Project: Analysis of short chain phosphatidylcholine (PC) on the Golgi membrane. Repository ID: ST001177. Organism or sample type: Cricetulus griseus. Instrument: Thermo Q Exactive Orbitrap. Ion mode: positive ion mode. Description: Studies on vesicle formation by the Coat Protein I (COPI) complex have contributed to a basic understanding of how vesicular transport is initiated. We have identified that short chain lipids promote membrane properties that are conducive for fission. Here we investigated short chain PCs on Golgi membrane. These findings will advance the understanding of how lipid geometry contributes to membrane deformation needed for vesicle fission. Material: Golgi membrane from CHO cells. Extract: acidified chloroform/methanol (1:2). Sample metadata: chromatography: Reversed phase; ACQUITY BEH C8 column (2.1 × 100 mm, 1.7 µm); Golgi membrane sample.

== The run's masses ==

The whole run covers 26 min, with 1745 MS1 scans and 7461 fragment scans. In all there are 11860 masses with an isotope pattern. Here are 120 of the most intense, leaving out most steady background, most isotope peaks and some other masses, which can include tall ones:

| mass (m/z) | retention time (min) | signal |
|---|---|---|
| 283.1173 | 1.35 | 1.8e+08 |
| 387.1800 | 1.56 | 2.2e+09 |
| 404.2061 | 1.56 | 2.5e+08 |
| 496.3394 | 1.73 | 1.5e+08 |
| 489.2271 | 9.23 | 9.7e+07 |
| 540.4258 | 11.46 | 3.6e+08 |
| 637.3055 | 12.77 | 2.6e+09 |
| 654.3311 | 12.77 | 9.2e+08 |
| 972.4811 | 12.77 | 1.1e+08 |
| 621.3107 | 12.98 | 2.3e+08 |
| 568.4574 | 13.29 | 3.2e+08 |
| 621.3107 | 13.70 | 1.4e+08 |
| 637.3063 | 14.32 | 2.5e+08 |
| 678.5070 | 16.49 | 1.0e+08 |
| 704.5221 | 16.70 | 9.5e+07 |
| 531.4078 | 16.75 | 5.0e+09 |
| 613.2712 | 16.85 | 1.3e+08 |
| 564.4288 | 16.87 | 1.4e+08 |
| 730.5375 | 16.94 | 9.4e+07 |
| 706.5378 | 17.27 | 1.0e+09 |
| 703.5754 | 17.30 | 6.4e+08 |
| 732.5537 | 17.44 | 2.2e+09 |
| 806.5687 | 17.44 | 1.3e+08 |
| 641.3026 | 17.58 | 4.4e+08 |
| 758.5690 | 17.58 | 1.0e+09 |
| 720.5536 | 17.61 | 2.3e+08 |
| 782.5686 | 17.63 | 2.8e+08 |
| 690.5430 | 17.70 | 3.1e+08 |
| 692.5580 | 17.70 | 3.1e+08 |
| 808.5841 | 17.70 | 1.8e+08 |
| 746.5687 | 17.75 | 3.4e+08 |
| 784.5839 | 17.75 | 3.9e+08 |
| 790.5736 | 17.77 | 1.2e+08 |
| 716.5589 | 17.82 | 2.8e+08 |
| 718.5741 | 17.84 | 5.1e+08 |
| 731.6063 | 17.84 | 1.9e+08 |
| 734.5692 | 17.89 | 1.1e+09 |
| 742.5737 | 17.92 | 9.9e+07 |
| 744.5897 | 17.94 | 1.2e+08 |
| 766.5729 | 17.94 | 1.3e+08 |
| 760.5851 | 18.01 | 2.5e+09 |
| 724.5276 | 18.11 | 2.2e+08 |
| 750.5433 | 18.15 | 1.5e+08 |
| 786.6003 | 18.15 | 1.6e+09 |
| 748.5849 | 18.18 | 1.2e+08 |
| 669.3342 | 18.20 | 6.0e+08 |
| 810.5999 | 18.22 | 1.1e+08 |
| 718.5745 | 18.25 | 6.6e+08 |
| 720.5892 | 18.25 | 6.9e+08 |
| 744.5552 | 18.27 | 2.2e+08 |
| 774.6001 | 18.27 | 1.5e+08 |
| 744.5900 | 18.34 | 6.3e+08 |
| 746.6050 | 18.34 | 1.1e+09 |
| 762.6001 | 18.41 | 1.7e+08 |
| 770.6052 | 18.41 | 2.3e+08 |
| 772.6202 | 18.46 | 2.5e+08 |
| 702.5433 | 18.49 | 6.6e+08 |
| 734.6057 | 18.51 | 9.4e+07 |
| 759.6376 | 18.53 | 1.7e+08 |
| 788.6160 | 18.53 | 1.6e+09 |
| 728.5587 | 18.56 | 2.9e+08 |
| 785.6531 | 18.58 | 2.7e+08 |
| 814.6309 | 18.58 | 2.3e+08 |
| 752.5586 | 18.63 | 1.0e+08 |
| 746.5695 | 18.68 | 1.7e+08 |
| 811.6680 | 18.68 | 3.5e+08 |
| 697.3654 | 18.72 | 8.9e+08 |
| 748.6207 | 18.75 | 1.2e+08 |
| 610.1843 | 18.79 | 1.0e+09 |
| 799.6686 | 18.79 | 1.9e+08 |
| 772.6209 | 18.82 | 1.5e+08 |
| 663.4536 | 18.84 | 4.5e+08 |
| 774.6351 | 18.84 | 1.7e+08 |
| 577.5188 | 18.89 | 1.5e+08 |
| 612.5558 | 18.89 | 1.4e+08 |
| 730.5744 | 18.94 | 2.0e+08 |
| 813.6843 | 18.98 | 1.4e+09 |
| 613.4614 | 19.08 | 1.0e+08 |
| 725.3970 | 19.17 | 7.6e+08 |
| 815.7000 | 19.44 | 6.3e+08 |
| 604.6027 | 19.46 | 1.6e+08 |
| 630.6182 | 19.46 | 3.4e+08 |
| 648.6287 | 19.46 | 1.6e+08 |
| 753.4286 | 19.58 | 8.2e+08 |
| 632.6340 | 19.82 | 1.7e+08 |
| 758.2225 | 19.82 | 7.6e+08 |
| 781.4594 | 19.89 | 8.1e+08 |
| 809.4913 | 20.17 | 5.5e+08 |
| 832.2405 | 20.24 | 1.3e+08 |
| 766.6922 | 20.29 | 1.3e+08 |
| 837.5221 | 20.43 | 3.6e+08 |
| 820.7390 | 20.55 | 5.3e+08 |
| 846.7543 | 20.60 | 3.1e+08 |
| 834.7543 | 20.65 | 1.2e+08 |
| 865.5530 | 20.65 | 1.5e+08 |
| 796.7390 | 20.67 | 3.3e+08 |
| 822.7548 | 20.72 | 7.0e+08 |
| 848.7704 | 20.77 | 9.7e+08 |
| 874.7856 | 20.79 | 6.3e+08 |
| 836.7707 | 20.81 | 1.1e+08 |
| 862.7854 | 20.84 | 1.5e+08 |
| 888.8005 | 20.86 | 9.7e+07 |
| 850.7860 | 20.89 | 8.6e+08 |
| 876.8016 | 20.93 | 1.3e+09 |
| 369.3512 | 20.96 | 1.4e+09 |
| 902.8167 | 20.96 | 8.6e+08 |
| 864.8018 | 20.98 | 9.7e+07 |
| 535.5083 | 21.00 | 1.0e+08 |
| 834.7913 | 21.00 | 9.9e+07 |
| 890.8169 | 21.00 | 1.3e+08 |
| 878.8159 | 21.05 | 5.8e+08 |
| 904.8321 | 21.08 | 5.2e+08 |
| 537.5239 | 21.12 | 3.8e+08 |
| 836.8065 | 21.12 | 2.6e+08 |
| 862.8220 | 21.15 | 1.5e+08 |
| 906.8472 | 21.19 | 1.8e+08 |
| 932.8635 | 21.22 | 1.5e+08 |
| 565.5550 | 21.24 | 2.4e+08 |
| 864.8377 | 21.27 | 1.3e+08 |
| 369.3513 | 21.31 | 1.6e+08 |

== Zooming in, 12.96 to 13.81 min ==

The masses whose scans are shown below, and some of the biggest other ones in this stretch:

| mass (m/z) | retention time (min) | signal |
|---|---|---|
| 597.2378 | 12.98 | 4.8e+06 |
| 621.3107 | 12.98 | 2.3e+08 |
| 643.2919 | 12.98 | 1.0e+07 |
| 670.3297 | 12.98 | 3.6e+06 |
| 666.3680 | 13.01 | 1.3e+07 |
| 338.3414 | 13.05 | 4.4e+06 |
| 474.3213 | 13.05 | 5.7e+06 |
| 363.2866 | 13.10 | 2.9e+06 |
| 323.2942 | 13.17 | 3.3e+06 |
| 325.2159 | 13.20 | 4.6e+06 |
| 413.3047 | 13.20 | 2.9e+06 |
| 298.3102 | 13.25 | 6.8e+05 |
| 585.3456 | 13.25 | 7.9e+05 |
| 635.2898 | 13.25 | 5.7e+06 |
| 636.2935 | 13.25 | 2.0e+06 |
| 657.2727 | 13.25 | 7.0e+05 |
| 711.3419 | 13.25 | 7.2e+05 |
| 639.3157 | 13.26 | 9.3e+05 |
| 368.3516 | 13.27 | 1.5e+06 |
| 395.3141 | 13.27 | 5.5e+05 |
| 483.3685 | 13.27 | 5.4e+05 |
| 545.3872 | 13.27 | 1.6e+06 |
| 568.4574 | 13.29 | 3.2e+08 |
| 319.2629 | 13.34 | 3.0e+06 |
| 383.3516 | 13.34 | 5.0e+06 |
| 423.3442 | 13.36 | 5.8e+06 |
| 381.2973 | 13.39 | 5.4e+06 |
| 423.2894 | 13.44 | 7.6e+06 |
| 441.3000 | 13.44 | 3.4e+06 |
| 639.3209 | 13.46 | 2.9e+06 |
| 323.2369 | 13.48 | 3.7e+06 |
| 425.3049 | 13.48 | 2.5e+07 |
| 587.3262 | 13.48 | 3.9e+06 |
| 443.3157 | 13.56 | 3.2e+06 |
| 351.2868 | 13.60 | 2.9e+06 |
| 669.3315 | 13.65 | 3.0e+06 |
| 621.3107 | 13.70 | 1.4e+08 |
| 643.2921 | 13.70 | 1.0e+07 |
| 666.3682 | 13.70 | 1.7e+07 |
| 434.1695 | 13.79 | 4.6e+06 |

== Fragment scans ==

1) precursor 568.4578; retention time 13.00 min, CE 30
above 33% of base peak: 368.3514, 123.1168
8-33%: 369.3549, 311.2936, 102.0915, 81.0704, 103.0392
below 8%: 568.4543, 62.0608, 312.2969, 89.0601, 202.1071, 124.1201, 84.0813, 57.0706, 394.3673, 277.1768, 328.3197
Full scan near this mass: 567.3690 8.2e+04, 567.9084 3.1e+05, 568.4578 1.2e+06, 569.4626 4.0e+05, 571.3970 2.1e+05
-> Ion C33H62NO6+, likely [M+H]+ of C33H61NO6; structure open.

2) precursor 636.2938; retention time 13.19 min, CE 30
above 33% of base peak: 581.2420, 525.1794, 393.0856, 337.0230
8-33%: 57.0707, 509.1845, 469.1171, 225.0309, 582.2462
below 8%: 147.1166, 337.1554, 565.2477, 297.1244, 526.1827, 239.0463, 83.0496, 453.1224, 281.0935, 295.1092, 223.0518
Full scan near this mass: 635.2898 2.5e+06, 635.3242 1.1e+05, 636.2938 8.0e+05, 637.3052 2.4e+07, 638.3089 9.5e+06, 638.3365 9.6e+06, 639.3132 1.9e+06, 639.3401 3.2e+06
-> Low-mass fragments fit 147.1166 C11H15+, 83.0496 C5H7O+.

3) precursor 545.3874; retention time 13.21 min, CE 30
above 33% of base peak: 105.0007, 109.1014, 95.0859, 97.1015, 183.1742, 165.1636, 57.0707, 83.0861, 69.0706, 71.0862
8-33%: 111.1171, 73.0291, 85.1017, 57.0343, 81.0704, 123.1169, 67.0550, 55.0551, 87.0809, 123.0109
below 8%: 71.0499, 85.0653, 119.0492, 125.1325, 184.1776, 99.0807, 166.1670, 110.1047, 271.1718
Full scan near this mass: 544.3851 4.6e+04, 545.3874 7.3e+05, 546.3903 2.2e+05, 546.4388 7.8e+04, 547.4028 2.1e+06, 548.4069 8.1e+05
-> Ranked ion formulas (unconfirmed): C30H57O6S+, score 0.59. If right, neutral C30H56O6S, [M+H]+. If C30H57O6S+: assigned product ions: 183.1742 C12H23O+, 165.1636 C12H21+, 125.1325 C9H17+, 123.0109 C3H7O3S+, 119.0492 C8H7O+, 111.1171 C8H15+, 109.1014 C8H13+, 105.0007 C3H5O2S+, 99.0807 C6H11O+, 97.1015 C7H13+, 95.0859 C7H11+, 87.0809 C5H11O+, 85.1017 C6H13+, 85.0653 C5H9O+, 83.0861 C6H11+, 81.0704 C6H9+, 73.0291 C3H5O2+, 71.0862 C5H11+, 71.0499 C4H7O+, 69.0706 C5H9+, 67.0550 C5H7+, 57.0707 C4H9+, 57.0343 C3H5O+, 55.0551 C4H7+.

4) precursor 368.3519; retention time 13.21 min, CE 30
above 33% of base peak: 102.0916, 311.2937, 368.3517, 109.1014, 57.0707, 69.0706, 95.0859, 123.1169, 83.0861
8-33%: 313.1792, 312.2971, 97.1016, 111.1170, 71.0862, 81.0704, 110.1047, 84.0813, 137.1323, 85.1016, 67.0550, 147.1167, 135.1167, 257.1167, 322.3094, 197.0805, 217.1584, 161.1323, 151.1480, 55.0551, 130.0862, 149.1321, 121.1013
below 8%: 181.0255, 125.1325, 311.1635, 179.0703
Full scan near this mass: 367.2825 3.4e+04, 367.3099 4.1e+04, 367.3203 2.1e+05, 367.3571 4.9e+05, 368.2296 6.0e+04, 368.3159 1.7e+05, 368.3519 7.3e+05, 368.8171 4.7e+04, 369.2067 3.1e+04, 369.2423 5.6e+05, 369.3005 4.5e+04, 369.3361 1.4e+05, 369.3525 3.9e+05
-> Tentative composition C23H46NO2+.
Fragment ions: 368.3517 C23H46NO2+ precursor; 161.1323 C12H17+; 151.1480 C11H19+; 149.1321 C11H17+; 147.1167 C11H15+; 137.1323 C10H17+; 135.1167 C10H15+; 125.1325 C9H17+; 121.1013 C9H13+; 111.1170 C8H15+; 109.1014 C8H13+; 97.1016 C7H13+; 95.0859 C7H11+; 85.1016 C6H13+; 83.0861 C6H11+; 81.0704 C6H9+; 71.0862 C5H11+; 69.0706 C5H9+; 67.0550 C5H7+; 57.0707 C4H9+; 55.0551 C4H7+

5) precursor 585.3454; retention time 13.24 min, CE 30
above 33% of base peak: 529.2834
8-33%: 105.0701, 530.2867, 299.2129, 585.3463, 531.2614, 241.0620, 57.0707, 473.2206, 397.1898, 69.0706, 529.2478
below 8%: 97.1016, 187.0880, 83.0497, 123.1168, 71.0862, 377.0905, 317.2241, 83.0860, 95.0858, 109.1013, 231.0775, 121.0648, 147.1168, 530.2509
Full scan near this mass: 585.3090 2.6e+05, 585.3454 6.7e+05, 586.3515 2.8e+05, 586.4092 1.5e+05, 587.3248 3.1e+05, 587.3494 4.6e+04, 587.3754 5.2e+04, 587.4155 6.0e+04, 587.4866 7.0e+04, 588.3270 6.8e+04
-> Mass differences fit C4H8 to 529.2834. Low-mass fragments fit 105.0701 C8H9+, 97.1016 C7H13+, 83.0497 C5H7O+, 71.0862 C5H11+, 69.0706 C5H9+.

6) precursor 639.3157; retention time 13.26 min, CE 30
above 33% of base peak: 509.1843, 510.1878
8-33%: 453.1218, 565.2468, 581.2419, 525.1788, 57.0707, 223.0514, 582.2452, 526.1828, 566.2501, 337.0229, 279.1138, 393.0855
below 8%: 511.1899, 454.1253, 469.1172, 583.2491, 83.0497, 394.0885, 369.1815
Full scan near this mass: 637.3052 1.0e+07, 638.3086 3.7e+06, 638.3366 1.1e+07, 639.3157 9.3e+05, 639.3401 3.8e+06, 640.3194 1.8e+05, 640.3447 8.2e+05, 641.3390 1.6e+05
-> Ranked ion formulas (unconfirmed): C38H44FN4O2S+, score 0.12. The spectrum may be mixed.

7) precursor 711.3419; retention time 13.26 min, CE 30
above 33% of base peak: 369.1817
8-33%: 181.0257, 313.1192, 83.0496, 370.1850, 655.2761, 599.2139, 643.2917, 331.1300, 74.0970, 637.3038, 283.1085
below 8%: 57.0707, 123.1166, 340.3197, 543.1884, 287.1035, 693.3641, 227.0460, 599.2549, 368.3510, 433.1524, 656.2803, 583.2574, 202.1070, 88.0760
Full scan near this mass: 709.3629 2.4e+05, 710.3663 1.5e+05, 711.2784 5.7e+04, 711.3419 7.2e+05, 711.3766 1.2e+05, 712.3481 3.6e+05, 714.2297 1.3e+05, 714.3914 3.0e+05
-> Low-mass fragments fit 83.0496 C5H7O+, 74.0970 C4H12N+.

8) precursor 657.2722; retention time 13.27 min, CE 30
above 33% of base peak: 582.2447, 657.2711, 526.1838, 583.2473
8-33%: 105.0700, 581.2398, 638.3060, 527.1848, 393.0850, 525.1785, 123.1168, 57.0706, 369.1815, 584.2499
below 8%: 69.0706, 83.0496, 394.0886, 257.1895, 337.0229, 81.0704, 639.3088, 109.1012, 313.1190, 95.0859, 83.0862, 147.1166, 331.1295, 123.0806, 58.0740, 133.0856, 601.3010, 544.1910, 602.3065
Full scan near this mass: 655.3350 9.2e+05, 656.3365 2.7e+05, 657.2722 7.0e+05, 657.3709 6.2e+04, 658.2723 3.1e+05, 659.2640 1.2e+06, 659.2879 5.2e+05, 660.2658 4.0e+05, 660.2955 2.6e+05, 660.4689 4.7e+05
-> Low-mass fragments fit 105.0700 C8H9+, 83.0496 C5H7O+, 69.0706 C5H9+.

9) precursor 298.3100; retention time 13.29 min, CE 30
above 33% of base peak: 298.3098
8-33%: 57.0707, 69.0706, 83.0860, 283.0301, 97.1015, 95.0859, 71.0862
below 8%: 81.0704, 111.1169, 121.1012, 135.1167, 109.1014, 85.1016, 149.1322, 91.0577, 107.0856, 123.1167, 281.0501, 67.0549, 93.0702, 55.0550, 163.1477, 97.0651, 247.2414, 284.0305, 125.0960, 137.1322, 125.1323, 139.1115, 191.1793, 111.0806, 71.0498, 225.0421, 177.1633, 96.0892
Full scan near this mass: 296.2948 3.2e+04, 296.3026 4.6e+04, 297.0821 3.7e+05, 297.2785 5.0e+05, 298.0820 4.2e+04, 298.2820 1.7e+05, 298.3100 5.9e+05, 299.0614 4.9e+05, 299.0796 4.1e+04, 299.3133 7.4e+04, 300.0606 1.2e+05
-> Tentative composition C19H40NO+. The spectrum may be mixed.
Fragment ions: 298.3098 C19H40NO+ precursor; 163.1477 C12H19+; 149.1322 C11H17+; 139.1115 C9H15O+; 137.1322 C10H17+; 135.1167 C10H15+; 125.1323 C9H17+ loss of C10H23NO; 125.0960 C8H13O+; 121.1012 C9H13+; 111.1169 C8H15+ loss of C11H25NO; 111.0806 C7H11O+; 109.1014 C8H13+; 107.0856 C8H11+; 97.1015 C7H13+; 97.0651 C6H9O+; 95.0859 C7H11+; 93.0702 C7H9+; 85.1016 C6H13+; 83.0860 C6H11+; 81.0704 C6H9+; 71.0862 C5H11+; 71.0498 C4H7O+; 69.0706 C5H9+; 67.0549 C5H7+; 57.0707 C4H9+; 55.0550 C4H7+

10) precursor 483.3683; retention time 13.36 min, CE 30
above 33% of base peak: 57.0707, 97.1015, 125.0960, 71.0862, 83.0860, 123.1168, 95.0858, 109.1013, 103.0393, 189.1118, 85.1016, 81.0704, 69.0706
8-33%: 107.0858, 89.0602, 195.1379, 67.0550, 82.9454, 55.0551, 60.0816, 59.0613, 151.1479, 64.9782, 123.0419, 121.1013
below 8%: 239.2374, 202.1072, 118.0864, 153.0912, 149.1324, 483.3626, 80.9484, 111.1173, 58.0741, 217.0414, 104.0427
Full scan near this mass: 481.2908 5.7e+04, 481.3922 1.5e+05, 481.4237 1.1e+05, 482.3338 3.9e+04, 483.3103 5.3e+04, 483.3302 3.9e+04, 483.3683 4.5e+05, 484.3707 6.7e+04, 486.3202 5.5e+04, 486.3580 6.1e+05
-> Low-mass fragments fit 151.1479 C11H19+, 149.1324 C11H17+, 125.0960 C8H13O+, 121.1013 C9H13+, 118.0864 C5H12NO2+, 111.1173 C8H15+, 109.1013 C8H13+, 107.0858 C8H11+, 103.0393 C4H7O3+, 97.1015 C7H13+, 95.0858 C7H11+, 89.0602 C4H9O2+, 85.1016 C6H13+, 83.0860 C6H11+, 81.0704 C6H9+, 71.0862 C5H11+, 69.0706 C5H9+.

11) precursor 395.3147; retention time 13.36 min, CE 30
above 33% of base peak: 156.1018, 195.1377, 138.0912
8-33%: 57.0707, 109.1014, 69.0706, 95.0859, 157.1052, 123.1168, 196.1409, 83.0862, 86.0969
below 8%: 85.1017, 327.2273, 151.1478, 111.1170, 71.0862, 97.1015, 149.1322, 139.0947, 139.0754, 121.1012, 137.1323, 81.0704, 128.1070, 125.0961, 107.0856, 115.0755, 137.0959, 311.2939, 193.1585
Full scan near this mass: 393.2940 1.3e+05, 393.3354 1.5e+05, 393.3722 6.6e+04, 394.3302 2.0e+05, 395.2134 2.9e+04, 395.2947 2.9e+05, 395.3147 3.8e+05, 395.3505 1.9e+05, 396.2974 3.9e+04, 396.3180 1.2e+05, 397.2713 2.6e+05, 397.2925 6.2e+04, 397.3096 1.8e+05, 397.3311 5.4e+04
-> Low-mass fragments fit 156.1018 C8H14NO2+, 149.1322 C11H17+, 121.1012 C9H13+, 111.1170 C8H15+, 109.1014 C8H13+, 97.1015 C7H13+, 95.0859 C7H11+, 86.0969 C5H12N+, 85.1017 C6H13+, 83.0862 C6H11+, 71.0862 C5H11+, 69.0706 C5H9+. The spectrum may be mixed.

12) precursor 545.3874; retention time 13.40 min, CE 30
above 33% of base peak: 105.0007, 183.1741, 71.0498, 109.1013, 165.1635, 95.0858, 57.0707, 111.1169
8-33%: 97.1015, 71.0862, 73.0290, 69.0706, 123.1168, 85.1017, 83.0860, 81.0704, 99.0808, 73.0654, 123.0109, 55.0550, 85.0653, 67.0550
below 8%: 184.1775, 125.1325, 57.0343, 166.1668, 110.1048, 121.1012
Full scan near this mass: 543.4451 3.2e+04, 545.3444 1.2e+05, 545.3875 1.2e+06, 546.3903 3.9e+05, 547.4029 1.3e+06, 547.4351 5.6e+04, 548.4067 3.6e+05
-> Ranked ion formulas (unconfirmed): C30H57O6S+, score 0.62. If right, neutral C30H56O6S, [M+H]+. If C30H57O6S+: fragment formulas: 183.1741 C12H23O+, 165.1635 C12H21+, 125.1325 C9H17+, 123.0109 C3H7O3S+, 121.1012 C9H13+, 111.1169 C8H15+, 109.1013 C8H13+, 105.0007 C3H5O2S+, 99.0808 C6H11O+, 97.1015 C7H13+, 95.0858 C7H11+, 85.1017 C6H13+, 85.0653 C5H9O+, 83.0860 C6H11+, 81.0704 C6H9+, 73.0654 C4H9O+, 73.0290 C3H5O2+, 71.0862 C5H11+, 71.0498 C4H7O+, 69.0706 C5H9+, 67.0550 C5H7+, 57.0707 C4H9+, 57.0343 C3H5O+, 55.0550 C4H7+.

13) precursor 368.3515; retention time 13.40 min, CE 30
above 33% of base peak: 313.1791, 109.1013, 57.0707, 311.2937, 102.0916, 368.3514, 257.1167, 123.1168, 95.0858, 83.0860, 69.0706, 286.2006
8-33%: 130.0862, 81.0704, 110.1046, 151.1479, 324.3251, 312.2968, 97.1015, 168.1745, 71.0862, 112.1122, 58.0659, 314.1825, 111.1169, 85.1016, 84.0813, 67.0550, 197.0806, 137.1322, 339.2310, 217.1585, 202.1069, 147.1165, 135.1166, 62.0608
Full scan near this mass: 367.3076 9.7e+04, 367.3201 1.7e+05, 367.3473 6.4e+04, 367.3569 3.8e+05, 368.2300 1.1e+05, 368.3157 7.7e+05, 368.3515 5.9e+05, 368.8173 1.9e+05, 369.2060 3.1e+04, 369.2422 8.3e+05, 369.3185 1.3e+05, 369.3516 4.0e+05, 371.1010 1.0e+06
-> Low-mass fragments fit 168.1745 C11H22N+, 151.1479 C11H19+, 147.1165 C11H15+, 137.1322 C10H17+, 135.1166 C10H15+, 130.0862 C6H12NO2+, 112.1122 C7H14N+, 111.1169 C8H15+, 109.1013 C8H13+, 102.0916 C5H12NO+, 97.1015 C7H13+, 95.0858 C7H11+, 85.1016 C6H13+, 84.0813 C5H10N+, 83.0860 C6H11+, 81.0704 C6H9+, 71.0862 C5H11+, 69.0706 C5H9+, 67.0550 C5H7+. The spectrum may be mixed.

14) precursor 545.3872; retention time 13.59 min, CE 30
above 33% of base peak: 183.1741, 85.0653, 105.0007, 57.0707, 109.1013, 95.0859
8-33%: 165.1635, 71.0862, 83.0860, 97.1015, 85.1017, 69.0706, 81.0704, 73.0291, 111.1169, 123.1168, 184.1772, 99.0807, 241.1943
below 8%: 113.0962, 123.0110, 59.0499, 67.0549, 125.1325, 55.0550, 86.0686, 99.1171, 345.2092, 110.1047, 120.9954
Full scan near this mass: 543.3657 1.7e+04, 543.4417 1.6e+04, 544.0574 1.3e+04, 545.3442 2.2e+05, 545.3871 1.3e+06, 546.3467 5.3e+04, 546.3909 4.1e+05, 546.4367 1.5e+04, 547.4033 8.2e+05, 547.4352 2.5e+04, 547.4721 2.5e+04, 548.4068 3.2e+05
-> Ion C30H57O6S+, likely [M+H]+ of C30H56O6S; structure open. A better scan would help confirm this.
Fragment ions: 183.1741 C12H23O+; 165.1635 C12H21+; 125.1325 C9H17+; 123.0110 C3H7O3S+; 113.0962 C7H13O+; 111.1169 C8H15+; 109.1013 C8H13+; 105.0007 C3H5O2S+; 99.1171 C7H15+; 99.0807 C6H11O+; 97.1015 C7H13+; 95.0859 C7H11+; 85.1017 C6H13+; 85.0653 C5H9O+; 83.0860 C6H11+; 81.0704 C6H9+; 73.0291 C3H5O2+; 71.0862 C5H11+; 69.0706 C5H9+; 67.0549 C5H7+; 59.0499 C3H7O+; 57.0707 C4H9+; 55.0550 C4H7+

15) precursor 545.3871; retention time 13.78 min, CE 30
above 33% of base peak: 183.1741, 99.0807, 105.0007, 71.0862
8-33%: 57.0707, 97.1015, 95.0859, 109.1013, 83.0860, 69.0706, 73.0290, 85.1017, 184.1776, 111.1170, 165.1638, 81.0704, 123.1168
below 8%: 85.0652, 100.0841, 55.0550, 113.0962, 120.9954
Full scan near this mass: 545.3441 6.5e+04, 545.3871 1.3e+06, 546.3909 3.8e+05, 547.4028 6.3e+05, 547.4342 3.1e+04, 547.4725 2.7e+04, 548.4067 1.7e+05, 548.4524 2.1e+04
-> The ion is C30H57O6S+. Class: Carboxylic acids and derivatives.
Fragment ions: 183.1741 C12H23O+; 165.1638 C12H21+; 111.1170 C8H15+; 109.1013 C8H13+; 105.0007 C3H5O2S+; 99.0807 C6H11O+; 97.1015 C7H13+; 95.0859 C7H11+; 85.1017 C6H13+; 85.0652 C5H9O+; 83.0860 C6H11+; 81.0704 C6H9+; 73.0290 C3H5O2+; 71.0862 C5H11+; 69.0706 C5H9+; 57.0707 C4H9+; 55.0550 C4H7+

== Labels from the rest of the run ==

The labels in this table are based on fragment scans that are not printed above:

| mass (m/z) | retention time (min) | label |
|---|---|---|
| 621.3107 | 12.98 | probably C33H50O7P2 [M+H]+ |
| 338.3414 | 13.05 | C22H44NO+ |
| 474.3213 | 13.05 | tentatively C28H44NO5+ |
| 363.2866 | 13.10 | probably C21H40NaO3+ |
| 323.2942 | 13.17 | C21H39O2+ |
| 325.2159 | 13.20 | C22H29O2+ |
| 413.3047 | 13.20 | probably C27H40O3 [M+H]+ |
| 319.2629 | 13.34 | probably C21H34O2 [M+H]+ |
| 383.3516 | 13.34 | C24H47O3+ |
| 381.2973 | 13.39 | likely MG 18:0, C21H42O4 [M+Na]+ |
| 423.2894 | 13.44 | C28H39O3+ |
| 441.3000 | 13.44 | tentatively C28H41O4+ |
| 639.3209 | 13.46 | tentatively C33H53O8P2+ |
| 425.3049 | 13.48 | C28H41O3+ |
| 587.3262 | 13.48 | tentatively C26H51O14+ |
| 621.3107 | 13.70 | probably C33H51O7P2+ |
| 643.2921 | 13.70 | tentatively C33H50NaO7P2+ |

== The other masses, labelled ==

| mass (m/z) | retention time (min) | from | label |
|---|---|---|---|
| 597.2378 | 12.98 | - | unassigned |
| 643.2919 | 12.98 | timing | probably [M+Na]+ of the molecule that gives 621.3107 (C33H50O7P2) |
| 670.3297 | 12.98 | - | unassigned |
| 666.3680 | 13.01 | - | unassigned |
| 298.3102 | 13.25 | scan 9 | tentatively C19H40NO+ (the spectrum may be mixed) |
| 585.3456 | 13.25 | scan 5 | unassigned |
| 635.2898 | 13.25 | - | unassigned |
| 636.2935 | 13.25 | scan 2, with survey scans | probably an isotope peak of 635.2898 |
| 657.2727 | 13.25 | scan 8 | unassigned |
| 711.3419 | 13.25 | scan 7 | unassigned |
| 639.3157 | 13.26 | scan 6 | unassigned |
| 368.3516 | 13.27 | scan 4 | tentatively C23H46NO2+ |
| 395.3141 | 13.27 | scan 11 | unassigned |
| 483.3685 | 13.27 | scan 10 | unassigned |
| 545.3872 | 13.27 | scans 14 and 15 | probably C30H56O6S [M+H]+ |
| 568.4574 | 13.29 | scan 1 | probably C33H61NO6 [M+H]+ |
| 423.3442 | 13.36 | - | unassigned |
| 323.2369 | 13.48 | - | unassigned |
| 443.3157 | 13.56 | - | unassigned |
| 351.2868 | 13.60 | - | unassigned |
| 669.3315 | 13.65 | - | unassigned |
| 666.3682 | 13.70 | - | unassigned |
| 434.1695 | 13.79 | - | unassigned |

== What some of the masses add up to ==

- At 12.98 min, 2 masses probably come from one molecule, C33H50O7P2: 621.3107 [M+H]+ and 643.2919 [M+Na]+.